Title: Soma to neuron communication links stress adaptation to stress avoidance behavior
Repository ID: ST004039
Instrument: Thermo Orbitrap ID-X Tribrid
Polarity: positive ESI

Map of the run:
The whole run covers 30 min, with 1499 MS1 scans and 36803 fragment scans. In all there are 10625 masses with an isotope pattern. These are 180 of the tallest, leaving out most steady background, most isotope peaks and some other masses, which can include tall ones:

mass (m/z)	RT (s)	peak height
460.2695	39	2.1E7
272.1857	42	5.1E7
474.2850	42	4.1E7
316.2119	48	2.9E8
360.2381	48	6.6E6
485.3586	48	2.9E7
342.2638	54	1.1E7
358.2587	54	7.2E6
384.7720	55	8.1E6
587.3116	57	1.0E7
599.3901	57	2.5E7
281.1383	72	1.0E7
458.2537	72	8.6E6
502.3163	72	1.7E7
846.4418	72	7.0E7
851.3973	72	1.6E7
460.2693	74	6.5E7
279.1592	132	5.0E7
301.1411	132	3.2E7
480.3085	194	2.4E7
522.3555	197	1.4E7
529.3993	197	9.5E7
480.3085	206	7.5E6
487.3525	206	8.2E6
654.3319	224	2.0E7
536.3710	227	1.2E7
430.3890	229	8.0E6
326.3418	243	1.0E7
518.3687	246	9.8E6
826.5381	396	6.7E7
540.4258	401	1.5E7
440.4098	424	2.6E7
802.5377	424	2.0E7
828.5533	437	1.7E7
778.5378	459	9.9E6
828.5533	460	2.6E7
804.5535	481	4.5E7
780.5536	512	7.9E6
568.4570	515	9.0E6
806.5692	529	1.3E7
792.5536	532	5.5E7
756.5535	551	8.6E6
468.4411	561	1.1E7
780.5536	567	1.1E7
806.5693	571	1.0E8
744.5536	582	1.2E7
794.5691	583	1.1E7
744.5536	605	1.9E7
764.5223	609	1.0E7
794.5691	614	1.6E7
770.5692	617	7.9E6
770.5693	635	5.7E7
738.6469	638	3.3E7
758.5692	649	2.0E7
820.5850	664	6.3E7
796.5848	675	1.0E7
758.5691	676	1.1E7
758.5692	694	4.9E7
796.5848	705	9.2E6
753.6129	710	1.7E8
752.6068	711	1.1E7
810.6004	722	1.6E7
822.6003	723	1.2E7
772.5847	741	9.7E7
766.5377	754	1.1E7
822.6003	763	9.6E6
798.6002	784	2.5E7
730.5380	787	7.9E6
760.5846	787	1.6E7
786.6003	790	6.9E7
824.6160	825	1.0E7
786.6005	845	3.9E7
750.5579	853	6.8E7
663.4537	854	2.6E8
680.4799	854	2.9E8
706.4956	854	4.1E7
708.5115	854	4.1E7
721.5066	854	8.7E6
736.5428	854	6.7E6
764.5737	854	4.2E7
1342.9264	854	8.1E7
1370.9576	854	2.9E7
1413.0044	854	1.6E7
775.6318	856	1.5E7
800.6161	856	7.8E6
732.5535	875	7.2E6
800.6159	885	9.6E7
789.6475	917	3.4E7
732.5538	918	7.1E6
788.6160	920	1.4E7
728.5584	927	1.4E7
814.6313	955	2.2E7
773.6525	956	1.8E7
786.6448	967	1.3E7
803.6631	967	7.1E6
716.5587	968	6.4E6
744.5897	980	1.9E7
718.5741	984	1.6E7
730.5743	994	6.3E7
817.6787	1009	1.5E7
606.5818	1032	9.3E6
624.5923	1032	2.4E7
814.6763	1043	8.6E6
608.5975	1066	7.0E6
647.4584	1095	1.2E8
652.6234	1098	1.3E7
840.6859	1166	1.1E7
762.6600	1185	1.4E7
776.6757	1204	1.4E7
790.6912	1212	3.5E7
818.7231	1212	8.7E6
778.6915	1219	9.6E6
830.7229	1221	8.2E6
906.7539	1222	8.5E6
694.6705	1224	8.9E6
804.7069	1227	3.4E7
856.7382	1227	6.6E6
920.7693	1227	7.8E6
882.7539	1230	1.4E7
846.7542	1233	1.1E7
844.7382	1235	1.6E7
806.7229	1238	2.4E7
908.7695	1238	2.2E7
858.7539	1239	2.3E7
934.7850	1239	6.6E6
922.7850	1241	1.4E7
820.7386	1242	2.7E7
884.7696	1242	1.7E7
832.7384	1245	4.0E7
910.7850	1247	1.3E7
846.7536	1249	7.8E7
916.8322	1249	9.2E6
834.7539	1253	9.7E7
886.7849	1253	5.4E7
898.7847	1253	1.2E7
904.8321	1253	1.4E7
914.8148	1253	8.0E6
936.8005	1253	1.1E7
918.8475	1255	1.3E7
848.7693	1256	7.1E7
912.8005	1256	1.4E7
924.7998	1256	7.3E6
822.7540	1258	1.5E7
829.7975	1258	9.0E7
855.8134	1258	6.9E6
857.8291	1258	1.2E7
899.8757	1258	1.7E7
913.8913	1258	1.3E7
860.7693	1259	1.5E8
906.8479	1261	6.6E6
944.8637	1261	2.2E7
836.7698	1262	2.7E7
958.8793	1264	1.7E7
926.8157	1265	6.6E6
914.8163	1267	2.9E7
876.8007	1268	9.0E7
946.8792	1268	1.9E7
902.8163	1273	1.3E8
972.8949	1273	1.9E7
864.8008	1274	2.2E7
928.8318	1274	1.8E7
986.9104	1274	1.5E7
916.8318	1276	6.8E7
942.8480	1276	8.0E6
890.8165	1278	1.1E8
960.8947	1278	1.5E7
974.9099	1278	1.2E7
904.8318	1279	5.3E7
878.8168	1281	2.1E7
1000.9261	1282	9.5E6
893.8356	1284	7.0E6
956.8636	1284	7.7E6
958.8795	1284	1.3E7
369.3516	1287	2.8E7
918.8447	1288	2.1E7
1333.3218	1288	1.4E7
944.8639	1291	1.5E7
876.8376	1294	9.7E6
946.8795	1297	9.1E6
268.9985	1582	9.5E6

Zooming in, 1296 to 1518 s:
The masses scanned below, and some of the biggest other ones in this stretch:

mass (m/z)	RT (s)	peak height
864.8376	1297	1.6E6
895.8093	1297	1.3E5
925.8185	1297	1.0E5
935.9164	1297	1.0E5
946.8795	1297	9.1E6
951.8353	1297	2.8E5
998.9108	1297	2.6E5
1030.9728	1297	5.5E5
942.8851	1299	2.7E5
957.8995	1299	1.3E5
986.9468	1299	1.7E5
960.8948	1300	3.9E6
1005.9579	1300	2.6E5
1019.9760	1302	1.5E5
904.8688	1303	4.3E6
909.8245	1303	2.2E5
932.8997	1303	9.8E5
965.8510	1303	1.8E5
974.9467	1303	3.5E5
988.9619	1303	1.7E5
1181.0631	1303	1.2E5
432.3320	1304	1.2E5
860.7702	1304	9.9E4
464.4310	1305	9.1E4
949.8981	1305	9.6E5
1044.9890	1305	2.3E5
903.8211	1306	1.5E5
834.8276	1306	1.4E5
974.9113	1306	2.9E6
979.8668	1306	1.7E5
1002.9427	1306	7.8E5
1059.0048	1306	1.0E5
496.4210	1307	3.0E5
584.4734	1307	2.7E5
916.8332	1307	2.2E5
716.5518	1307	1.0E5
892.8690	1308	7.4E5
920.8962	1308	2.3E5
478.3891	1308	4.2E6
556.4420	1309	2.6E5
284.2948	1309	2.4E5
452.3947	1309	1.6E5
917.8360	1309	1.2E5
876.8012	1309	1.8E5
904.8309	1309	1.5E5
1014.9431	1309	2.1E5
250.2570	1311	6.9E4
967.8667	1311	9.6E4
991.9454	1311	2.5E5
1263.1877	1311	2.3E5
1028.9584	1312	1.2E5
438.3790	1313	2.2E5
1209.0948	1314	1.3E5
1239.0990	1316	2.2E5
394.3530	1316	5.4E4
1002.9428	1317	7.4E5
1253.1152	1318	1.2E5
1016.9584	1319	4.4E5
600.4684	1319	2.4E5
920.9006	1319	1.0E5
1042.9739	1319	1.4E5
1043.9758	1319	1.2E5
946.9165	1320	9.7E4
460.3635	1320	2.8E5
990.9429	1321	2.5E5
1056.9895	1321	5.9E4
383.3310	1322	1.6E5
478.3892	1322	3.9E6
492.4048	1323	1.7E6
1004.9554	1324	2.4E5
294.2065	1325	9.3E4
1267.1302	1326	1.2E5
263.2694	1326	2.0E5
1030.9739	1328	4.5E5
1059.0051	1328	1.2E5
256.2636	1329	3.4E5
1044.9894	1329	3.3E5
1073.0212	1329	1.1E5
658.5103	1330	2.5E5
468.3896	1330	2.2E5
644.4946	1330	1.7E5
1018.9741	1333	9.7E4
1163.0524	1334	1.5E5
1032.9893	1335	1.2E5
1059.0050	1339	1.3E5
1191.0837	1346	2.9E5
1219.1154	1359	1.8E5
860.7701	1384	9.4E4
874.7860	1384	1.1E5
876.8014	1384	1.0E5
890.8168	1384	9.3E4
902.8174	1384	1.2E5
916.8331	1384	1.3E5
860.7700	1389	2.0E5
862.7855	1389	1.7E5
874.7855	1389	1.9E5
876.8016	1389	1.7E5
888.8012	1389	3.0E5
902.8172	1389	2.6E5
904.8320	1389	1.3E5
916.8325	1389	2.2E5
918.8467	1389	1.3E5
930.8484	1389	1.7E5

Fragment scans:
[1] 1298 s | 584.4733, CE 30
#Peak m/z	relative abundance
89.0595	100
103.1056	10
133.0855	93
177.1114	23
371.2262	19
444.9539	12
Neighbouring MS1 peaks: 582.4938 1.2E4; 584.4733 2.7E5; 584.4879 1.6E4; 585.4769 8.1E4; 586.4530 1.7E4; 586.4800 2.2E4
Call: [M+NH4]+ of C30H62O9; a weak lead is CCCCCCCCCCCCCCOCCOCCOCCOCCOCCOCCOCCOCCO or something close to it. Confidence 0.60. Class: Organooxygen compounds.
Peak formulas, by exact mass: 371.2262 C16H35O9+; 177.1114 C8H17O4+; 133.0855 C6H13O3+; 89.0595 C4H9O2+

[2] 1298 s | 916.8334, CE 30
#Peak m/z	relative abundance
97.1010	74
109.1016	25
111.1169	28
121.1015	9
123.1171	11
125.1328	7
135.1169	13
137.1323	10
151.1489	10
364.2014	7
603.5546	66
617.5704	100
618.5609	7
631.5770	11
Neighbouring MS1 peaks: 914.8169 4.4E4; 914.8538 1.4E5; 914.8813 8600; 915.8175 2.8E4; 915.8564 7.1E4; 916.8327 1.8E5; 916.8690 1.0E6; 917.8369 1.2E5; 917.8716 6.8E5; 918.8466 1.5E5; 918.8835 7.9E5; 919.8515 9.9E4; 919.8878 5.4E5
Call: Tentative composition C58H110NO6+.
Peak formulas, by exact mass: 617.5704 C37H77O6+; 603.5546 C36H75O6+; 137.1323 C10H17+; 135.1169 C10H15+; 125.1328 C9H17+; 123.1171 C9H15+; 121.1015 C9H13+; 111.1169 C8H15+; 109.1016 C8H13+; 97.1010 C7H13+

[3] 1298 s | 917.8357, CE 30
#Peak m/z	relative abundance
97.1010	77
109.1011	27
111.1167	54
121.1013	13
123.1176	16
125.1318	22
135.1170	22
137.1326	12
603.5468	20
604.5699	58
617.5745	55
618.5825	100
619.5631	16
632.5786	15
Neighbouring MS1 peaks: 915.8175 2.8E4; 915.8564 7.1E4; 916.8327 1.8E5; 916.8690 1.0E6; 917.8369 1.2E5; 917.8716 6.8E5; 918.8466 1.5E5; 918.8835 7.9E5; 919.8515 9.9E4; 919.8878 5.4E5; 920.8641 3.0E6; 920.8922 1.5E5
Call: Composition C58H110NO6+; not identified further. The selected precursor is its M+1 isotope peak. Confidence 0.98. The spectrum may be mixed.

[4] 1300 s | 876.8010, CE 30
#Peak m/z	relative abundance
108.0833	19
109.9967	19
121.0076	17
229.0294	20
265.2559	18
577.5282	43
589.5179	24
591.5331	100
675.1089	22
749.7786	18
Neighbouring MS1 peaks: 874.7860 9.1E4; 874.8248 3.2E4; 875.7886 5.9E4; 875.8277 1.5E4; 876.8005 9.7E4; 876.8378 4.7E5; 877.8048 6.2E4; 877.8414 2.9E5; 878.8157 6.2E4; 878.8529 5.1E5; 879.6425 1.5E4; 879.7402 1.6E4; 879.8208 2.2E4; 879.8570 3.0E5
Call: Likely formula C55H102O6 ([M+NH4]+, ion C55H106NO6+). The spectrum may be mixed.

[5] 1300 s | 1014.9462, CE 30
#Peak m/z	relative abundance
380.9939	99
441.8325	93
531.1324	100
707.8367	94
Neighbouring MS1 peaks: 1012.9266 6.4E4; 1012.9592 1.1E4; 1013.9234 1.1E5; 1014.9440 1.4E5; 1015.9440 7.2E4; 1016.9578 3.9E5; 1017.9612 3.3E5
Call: Tentative composition C65H124NO6+. A better scan would help confirm this. Much of the strong signal is not assigned to this ion.

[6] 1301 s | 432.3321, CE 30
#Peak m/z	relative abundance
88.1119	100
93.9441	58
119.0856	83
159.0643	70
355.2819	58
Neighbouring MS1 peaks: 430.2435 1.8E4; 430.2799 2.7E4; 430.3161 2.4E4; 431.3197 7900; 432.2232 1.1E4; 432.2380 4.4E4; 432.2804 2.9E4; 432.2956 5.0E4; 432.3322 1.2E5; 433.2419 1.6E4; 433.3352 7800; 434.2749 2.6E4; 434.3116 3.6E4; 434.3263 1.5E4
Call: Composition C23H46NO6+; not identified further. A better scan would help confirm this. Confidence 0.96. The spectrum may be mixed.
Peak formulas, by exact mass: 159.0643 C7H11O4+; 119.0856 C9H11+

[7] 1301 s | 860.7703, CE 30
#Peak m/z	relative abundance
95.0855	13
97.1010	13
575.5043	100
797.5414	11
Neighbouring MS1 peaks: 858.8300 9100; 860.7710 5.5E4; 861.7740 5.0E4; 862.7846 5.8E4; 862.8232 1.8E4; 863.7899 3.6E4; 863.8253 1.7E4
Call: Composition C54H102NO6+; not identified further.

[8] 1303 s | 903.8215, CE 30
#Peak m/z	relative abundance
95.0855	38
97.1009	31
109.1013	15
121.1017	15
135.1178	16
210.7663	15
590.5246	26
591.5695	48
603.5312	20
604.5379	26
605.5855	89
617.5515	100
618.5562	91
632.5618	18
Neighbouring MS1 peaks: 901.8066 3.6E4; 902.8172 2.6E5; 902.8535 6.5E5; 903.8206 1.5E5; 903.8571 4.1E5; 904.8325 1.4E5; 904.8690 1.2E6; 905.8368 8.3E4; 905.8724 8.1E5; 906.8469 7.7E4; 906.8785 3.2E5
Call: Composition C57H108NO6+; not identified further. Confidence 0.90. Class: Glycerolipids. The selected precursor is its M+1 isotope peak. The spectrum may be mixed.

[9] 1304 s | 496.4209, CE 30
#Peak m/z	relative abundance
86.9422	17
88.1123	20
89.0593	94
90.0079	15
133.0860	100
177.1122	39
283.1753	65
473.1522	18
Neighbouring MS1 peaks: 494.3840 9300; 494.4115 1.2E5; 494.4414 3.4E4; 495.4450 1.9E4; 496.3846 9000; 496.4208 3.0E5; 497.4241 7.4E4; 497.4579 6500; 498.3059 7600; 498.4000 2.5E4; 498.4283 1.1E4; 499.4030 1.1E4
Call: Likely formula C26H54O7 ([M+NH4]+, ion C26H58NO7+). Confidence 0.89.
Peak formulas, by exact mass: 283.1753 C12H27O7+

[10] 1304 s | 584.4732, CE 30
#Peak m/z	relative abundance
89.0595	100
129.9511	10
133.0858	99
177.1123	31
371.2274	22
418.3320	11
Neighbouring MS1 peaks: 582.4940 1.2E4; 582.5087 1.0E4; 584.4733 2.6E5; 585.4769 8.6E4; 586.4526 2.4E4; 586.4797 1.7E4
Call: [M+NH4]+ of C30H62O9; a weak lead is CCCCCCCCCCCCCCOCCOCCOCCOCCOCCOCCOCCOCCO or something close to it. Confidence 0.60.
Peak formulas, by exact mass: 371.2274 C16H35O9+; 177.1123 C8H17O4+; 133.0858 C6H13O3+; 89.0595 C4H9O2+

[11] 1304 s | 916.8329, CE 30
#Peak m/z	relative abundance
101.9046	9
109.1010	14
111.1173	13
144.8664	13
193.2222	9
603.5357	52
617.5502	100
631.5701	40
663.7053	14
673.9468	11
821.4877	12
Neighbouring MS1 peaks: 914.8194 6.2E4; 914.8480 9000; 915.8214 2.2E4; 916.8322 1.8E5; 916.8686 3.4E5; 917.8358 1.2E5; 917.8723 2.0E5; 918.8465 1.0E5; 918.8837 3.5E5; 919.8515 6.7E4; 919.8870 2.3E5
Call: Composition C58H110NO6+; not identified further. A better scan would help confirm this. The spectrum may be mixed.

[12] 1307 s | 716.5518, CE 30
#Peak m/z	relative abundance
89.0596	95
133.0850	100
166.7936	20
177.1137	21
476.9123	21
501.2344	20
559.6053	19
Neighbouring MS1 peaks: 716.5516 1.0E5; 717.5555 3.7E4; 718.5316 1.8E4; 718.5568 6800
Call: Composition C36H78NO12+; not identified further. Confidence 0.92. Class: Organooxygen compounds.
Peak formulas, by exact mass: 177.1137 C11H15NO+•; 133.0850 C6H13O3+; 89.0596 C4H9O2+

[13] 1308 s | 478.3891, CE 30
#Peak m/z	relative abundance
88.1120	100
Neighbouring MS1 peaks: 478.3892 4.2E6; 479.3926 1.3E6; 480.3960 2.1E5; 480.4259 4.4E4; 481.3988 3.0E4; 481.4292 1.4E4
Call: Composition C29H52NO4+; not identified further. Confidence 0.92. Class: Steroids and steroid derivatives. A better scan would help confirm this.
Peak formulas, by exact mass: 88.1120 C5H14N+

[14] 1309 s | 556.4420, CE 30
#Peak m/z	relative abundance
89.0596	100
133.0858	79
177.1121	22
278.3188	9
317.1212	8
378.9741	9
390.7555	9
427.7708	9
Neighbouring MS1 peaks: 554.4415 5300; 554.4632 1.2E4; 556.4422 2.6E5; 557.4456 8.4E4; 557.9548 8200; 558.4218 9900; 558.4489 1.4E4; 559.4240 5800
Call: [M+NH4]+ of C28H58O9; a weak lead is Octaethylene glycol monododecyl ether, CCCCCCCCCCCCOCCOCCOCCOCCOCCOCCOCCOCCO or something close to it. Confidence 0.52.
Possible structures for C28H58O9 [M+NH4]+ (probability): 44% Octaethylene glycol monododecyl ether, CCCCCCCCCCCCOCCOCCOCCOCCOCCOCCOCCOCCO; 56% none of these
Peak formulas, by exact mass: 177.1121 C8H17O4+; 133.0858 C6H13O3+; 89.0596 C4H9O2+

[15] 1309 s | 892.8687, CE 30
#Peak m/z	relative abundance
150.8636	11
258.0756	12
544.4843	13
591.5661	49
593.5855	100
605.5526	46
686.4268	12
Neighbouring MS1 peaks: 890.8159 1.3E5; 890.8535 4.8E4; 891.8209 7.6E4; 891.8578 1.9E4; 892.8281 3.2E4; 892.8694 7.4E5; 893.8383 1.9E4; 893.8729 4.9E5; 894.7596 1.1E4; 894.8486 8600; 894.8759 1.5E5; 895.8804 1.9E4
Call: Likely formula C57H110O5 ([M+NH4]+, ion C57H114NO5+).

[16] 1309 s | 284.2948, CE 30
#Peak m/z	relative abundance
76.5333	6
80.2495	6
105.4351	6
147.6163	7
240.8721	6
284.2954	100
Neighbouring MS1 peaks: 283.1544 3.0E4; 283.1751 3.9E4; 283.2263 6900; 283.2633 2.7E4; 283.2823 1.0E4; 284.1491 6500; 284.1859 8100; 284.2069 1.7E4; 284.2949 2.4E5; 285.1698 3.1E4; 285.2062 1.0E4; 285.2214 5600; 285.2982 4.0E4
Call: Tentative composition C18H38NO+. May be an in-source fragment.

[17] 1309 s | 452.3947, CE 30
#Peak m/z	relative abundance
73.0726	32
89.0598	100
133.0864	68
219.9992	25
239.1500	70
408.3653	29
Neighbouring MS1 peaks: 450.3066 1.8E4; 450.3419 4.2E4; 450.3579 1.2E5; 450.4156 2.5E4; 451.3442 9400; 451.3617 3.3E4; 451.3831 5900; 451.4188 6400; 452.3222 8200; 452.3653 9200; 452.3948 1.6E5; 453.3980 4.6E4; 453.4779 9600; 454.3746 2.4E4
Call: [M+NH4]+ of C24H50O6; probably CCCCCCCCCCCCCCOCCOCCOCCOCCOCCO or a near isomer. Confidence 0.72. Class: Organooxygen compounds.

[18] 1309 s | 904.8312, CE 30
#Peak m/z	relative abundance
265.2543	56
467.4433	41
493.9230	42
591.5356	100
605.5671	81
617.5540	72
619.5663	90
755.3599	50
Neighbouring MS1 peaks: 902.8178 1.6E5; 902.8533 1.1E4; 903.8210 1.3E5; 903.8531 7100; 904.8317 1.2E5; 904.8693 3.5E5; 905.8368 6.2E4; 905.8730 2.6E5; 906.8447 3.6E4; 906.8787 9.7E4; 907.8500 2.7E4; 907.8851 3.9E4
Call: Composition C57H110NO6+; not identified further. The spectrum may be mixed.

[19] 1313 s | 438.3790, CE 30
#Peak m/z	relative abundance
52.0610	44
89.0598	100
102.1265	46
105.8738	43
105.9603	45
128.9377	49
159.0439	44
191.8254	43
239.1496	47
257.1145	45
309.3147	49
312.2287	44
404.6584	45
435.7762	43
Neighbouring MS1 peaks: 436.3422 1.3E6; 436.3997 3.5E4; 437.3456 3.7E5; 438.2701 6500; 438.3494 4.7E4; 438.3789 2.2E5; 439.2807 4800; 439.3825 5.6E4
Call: Tentative composition C23H52NO6+. This spectrum alone may not be enough to confirm it. Much of the strong signal is not assigned to this ion.

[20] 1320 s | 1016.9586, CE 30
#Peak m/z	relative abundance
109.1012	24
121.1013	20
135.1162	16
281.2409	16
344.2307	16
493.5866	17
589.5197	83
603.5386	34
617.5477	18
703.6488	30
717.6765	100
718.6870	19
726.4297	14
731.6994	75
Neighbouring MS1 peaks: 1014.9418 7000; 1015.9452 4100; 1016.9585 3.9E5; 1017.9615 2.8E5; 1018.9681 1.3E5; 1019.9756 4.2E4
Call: Likely formula C65H122O6 ([M+NH4]+, ion C65H126NO6+). Confidence 0.92.
Peak formulas, by exact mass: 717.6765 C47H89O4+; 617.5477 C40H73O4+; 589.5197 C38H69O4+; 135.1162 C10H15+; 121.1013 C9H13+; 109.1012 C8H13+

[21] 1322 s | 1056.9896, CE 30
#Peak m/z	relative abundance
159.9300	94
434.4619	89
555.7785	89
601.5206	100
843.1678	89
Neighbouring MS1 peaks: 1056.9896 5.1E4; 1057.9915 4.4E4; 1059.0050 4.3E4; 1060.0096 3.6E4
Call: Tentative composition C68H130NO6+. Much of the strong signal is not assigned to this ion.

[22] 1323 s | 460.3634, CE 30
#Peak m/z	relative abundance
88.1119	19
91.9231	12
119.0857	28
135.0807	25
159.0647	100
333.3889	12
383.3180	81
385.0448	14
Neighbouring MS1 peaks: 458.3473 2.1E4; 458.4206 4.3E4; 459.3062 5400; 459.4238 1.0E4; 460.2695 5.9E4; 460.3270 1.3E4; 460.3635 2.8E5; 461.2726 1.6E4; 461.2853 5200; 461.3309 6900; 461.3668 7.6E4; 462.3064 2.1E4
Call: Tentative composition C25H50NO6+.
Peak formulas, by exact mass: 159.0647 C7H11O4+; 135.0807 C9H11O+; 119.0857 C9H11+

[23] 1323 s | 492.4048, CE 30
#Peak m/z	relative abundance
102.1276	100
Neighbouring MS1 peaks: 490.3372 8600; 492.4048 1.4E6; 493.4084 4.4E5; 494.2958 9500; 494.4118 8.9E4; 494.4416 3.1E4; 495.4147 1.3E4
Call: Tentative composition C30H54NO4+. Confidence 0.72.
Peak formulas, by exact mass: 102.1276 C6H16N+

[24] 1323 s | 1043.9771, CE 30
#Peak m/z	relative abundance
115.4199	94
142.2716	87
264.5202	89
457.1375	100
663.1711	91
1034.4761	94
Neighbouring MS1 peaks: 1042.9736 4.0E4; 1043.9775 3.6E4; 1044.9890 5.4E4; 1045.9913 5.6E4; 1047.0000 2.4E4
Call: Composition C67H128NO6+; not identified further. The selected precursor is its M+1 isotope peak.

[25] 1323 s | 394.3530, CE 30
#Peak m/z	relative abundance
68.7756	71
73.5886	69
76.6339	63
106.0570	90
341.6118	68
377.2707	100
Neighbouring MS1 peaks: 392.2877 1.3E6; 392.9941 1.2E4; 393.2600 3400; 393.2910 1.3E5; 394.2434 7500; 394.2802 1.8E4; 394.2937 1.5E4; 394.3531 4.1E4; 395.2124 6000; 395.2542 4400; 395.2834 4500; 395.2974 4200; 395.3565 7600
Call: Tentative composition C21H48NO5+. A better scan would help confirm this. Much of the strong signal is not assigned to this ion.

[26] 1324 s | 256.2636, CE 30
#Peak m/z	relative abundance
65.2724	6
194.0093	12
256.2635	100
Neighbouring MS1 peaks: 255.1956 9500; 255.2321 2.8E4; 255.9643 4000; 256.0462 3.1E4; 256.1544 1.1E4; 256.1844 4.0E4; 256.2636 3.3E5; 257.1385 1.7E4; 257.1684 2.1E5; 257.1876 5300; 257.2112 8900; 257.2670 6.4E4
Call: Tentative composition C16H34NO+. A better scan would help confirm this.

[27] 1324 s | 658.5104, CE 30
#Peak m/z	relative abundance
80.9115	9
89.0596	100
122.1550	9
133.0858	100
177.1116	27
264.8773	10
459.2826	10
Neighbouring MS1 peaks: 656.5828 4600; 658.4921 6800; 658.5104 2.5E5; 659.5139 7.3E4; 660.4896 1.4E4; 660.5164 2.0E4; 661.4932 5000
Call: Likely formula C33H68O11 ([M+NH4]+, ion C33H72NO11+). Confidence 0.78. Class: Organooxygen compounds.
Possible structures for C33H68O11 [M+NH4]+ (probability): 23% C13-Alcohol-10-ethoxylate, CCCCCCCCCCCCCOCCOCCOCCOCCOCCOCCOCCOCCOCCOCCO; 20% CCCCCCCCCCCC(C)OCCOCCOCCOCCOCCOCCOCCOCCOCCOCCO; 5% CC(C)CCCCCCCCCCOCCOCCOCCOCCOCCOCCOCCOCCOCCOCCO; 52% none of these
Peak formulas, by exact mass: 177.1116 C8H17O4+; 133.0858 C6H13O3+; 89.0596 C4H9O2+

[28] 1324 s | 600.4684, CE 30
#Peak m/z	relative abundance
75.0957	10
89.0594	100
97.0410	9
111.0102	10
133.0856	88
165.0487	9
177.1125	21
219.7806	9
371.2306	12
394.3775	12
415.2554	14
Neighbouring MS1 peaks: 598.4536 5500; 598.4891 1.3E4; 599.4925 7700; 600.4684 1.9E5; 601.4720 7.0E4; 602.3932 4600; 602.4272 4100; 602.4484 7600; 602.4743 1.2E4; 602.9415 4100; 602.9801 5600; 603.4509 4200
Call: [M+NH4]+ of C30H62O10; probably Polidocanol, CCCCCCCCCCCCOCCOCCOCCOCCOCCOCCOCCOCCOCCO or a near isomer. Confidence 0.76. Class: Organooxygen compounds. A better scan would help confirm this.
Peak formulas, by exact mass: 177.1125 C8H17O4+; 133.0856 C6H13O3+; 89.0594 C4H9O2+

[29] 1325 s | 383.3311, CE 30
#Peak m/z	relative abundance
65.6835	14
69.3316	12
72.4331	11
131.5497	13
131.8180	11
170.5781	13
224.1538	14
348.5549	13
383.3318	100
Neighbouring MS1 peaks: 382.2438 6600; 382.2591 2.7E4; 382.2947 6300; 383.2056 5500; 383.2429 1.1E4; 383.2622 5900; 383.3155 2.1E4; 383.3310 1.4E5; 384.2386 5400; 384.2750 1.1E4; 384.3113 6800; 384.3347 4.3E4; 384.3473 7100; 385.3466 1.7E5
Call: Tentative composition C27H43O+. A better scan would help confirm this.

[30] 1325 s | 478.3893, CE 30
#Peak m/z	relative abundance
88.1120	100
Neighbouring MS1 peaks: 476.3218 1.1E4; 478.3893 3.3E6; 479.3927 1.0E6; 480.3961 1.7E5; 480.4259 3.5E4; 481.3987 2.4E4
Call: Composition C29H52NO4+; not identified further. Confidence 0.91. Class: Steroids and steroid derivatives. A better scan would help confirm this.
Peak formulas, by exact mass: 88.1120 C5H14N+

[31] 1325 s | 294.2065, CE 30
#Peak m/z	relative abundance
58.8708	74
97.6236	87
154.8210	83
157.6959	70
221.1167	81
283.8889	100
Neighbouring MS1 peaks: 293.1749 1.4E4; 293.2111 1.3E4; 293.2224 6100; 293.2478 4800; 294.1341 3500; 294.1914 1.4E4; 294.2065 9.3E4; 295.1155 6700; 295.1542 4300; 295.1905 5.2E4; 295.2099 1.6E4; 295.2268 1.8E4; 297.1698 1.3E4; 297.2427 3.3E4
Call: Tentative composition C17H28NO3+. A better scan would help confirm this. Much of the strong signal is not assigned to this ion.

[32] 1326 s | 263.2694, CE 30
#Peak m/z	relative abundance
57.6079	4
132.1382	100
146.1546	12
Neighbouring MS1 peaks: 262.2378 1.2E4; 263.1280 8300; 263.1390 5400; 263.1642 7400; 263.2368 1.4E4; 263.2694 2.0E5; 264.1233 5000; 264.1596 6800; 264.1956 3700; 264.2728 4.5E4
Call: Tentative composition C14H35N2O2+. A better scan would help confirm this. Confidence 0.73.
Peak formulas, by exact mass: 146.1546 C8H20NO+; 132.1382 C7H18NO+

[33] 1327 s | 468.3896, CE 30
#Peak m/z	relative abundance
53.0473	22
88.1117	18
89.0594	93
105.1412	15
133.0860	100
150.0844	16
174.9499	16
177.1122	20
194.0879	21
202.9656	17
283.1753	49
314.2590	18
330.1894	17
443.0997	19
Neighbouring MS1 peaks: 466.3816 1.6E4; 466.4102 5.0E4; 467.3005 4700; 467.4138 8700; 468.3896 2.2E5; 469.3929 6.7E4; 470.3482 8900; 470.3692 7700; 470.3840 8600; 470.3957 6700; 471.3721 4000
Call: Tentative composition C24H54NO7+. A better scan would help confirm this. Confidence 0.79.
Possible structures for C24H50O7 [M+NH4]+ (probability): 19% Hexaethylene glycol monododecyl ether, CCCCCCCCCCCCOCCOCCOCCOCCOCCOCCO; 81% none of these
Peak formulas, by exact mass: 283.1753 C12H27O7+

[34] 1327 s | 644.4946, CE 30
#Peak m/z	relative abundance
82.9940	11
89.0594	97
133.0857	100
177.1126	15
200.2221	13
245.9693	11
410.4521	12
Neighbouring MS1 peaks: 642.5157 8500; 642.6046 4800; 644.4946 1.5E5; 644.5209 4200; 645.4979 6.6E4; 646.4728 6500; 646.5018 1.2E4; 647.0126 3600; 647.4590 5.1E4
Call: Likely formula C32H66O11 ([M+NH4]+, ion C32H70NO11+). Confidence 0.86. Class: Organooxygen compounds.
Possible structures for C32H66O11 [M+NH4]+ (probability): 37% CCCCCCCCCCCCOCCOCCOCCOCCOCCOCCOCCOCCOCCOCCO; 6% CC(C)CC(C)CC(CC(C)C)OCCOCCOCCOCCOCCOCCOCCOCCOCCOCCO; 4% CCCCCCCCCCC(C)OCCOCCOCCOCCOCCOCCOCCOCCOCCOCCO (in silico); 53% none of these
Peak formulas, by exact mass: 177.1126 C8H17O4+; 133.0857 C6H13O3+; 89.0594 C4H9O2+

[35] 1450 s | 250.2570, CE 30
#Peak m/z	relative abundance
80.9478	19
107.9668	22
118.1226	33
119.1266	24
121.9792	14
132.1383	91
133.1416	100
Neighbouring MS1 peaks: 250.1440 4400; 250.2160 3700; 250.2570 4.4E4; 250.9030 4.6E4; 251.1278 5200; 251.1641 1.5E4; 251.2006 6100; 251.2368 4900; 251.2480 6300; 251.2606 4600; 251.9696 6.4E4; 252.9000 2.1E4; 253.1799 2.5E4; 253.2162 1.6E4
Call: No formula scored well. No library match. The spectrum may be mixed.

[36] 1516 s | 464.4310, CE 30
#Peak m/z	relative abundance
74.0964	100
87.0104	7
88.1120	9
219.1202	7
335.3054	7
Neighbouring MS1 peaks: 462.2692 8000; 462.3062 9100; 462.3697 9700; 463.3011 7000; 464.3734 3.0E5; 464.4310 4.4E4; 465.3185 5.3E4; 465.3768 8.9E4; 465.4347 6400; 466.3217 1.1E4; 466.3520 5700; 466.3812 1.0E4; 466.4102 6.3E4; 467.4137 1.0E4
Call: By mass alone: 88.1120 C5H14N+, 74.0964 C4H12N+. No formula scored well. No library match. The spectrum may be mixed.

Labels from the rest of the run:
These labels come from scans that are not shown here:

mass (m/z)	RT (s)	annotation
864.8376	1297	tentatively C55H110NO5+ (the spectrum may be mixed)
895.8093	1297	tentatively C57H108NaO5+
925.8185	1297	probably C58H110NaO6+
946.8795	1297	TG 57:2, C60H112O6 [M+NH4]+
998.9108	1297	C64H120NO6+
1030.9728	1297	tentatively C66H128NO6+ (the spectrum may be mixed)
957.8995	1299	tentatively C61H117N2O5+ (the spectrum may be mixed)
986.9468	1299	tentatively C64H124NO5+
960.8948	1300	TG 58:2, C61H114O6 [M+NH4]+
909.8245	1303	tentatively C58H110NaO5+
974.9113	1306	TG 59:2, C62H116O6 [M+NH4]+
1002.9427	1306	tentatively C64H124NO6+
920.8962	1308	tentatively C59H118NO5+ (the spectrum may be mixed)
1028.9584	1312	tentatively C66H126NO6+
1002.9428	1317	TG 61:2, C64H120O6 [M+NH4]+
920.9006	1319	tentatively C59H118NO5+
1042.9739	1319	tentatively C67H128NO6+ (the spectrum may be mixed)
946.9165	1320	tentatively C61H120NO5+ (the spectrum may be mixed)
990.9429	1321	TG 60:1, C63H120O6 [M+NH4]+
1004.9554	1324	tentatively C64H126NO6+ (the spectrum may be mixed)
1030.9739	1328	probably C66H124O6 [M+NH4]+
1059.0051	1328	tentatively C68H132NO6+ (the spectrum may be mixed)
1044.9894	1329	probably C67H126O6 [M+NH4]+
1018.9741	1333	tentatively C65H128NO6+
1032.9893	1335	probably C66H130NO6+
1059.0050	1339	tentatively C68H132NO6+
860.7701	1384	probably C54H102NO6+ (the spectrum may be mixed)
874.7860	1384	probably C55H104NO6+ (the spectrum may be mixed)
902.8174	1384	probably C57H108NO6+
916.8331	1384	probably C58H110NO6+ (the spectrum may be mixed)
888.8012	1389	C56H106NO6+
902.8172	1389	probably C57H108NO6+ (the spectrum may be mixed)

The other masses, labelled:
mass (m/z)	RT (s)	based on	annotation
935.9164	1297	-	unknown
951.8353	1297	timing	probably [M+Na]+ of the molecule that gives 946.8795 (TG 57:2)
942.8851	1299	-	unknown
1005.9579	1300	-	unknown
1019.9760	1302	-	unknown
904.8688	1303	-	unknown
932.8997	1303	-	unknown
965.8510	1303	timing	probably [M+Na]+ of the molecule that gives 960.8948 (TG 58:2)
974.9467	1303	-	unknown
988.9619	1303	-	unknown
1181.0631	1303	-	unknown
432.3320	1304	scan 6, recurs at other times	probably C23H46NO6+ (the spectrum may be mixed) (perhaps background, or a peak's tail)
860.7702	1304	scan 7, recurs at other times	probably C54H102NO6+ (perhaps background, or a peak's tail)
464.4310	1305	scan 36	unknown
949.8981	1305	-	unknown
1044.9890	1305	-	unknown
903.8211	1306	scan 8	perhaps an isotope peak of C57H108NO6+
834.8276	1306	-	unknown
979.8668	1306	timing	probably [M+Na]+ of the molecule that gives 974.9113 (TG 59:2)
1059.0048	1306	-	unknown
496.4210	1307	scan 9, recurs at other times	probably C26H54O7 [M+NH4]+ (perhaps background, or a peak's tail)
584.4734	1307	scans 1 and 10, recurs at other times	tentatively CCCCCCCCCCCCCCOCCOCCOCCOCCOCCOCCOCCOCCO or an isomer, C30H62O9 [M+NH4]+, usually a lab contaminant (perhaps background, or a peak's tail)
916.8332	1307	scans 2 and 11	tentatively C58H110NO6+
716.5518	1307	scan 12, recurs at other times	C36H78NO12+ (perhaps background, or a peak's tail)
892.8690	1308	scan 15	probably C57H110O5 [M+NH4]+
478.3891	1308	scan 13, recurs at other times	probably C29H52NO4+ (perhaps background, or a peak's tail)
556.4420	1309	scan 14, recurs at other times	tentatively Octaethylene glycol monododecyl ether or an isomer, C28H58O9 [M+NH4]+, usually a lab contaminant (perhaps background, or a peak's tail)
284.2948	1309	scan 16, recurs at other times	tentatively C18H38NO+ (perhaps background, or a peak's tail)
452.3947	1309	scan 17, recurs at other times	likely CCCCCCCCCCCCCCOCCOCCOCCOCCOCCO or an isomer, C24H50O6 [M+NH4]+, usually a lab contaminant (perhaps background, or a peak's tail)
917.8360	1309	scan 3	perhaps an isotope peak of C58H110NO6+
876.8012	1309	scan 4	probably C55H102O6 [M+NH4]+ (the spectrum may be mixed)
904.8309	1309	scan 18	probably C57H110NO6+ (the spectrum may be mixed)
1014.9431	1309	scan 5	tentatively C65H124NO6+ (the spectrum may be mixed)
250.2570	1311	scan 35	unknown
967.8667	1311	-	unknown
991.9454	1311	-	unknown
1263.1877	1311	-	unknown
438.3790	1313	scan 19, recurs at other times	tentatively C23H52NO6+ (the spectrum may be mixed) (perhaps background, or a peak's tail)
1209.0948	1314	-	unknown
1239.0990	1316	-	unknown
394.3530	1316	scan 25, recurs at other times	tentatively C21H48NO5+ (the spectrum may be mixed) (perhaps background, or a peak's tail)
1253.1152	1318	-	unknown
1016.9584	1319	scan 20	probably C65H122O6 [M+NH4]+
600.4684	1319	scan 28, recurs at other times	likely Polidocanol or an isomer, C30H62O10 [M+NH4]+, usually a lab contaminant (perhaps background, or a peak's tail)
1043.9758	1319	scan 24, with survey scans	probably an isotope peak of 1042.9739
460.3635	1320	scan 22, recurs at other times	tentatively C25H50NO6+ (perhaps background, or a peak's tail)
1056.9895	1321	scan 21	tentatively C68H130NO6+ (the spectrum may be mixed)
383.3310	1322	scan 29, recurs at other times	tentatively C27H43O+ (perhaps background, or a peak's tail)
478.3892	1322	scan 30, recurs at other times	probably C29H52NO4+ (perhaps background, or a peak's tail)
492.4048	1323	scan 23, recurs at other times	tentatively C30H54NO4+ (perhaps background, or a peak's tail)
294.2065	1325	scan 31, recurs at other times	tentatively C17H28NO3+ (the spectrum may be mixed) (perhaps background, or a peak's tail)
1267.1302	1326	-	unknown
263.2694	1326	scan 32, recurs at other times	tentatively C14H35N2O2+ (perhaps background, or a peak's tail)
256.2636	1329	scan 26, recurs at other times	tentatively C16H34NO+ (perhaps background, or a peak's tail)
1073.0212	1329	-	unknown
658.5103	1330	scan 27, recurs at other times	probably C33H68O11 [M+NH4]+ (perhaps background, or a peak's tail)
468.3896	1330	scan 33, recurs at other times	tentatively C24H54NO7+ (perhaps background, or a peak's tail)
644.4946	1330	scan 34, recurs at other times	probably C32H66O11 [M+NH4]+ (perhaps background, or a peak's tail)
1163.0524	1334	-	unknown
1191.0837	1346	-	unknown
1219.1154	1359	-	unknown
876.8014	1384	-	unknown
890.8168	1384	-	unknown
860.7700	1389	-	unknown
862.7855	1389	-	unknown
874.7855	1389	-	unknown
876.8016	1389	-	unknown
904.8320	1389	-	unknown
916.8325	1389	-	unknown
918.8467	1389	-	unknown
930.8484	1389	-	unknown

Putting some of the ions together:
- At 1297 s, 2 masses probably come from one molecule, TG 57:2 (C60H112O6): 946.8795 [M+NH4]+ and 951.8353 [M+Na]+.
- At 1300 s, 2 masses probably come from one molecule, TG 58:2 (C61H114O6): 960.8948 [M+NH4]+ and 965.8510 [M+Na]+.
- At 1306 s, 2 masses probably come from one molecule, TG 59:2 (C62H116O6): 974.9113 [M+NH4]+ and 979.8668 [M+Na]+.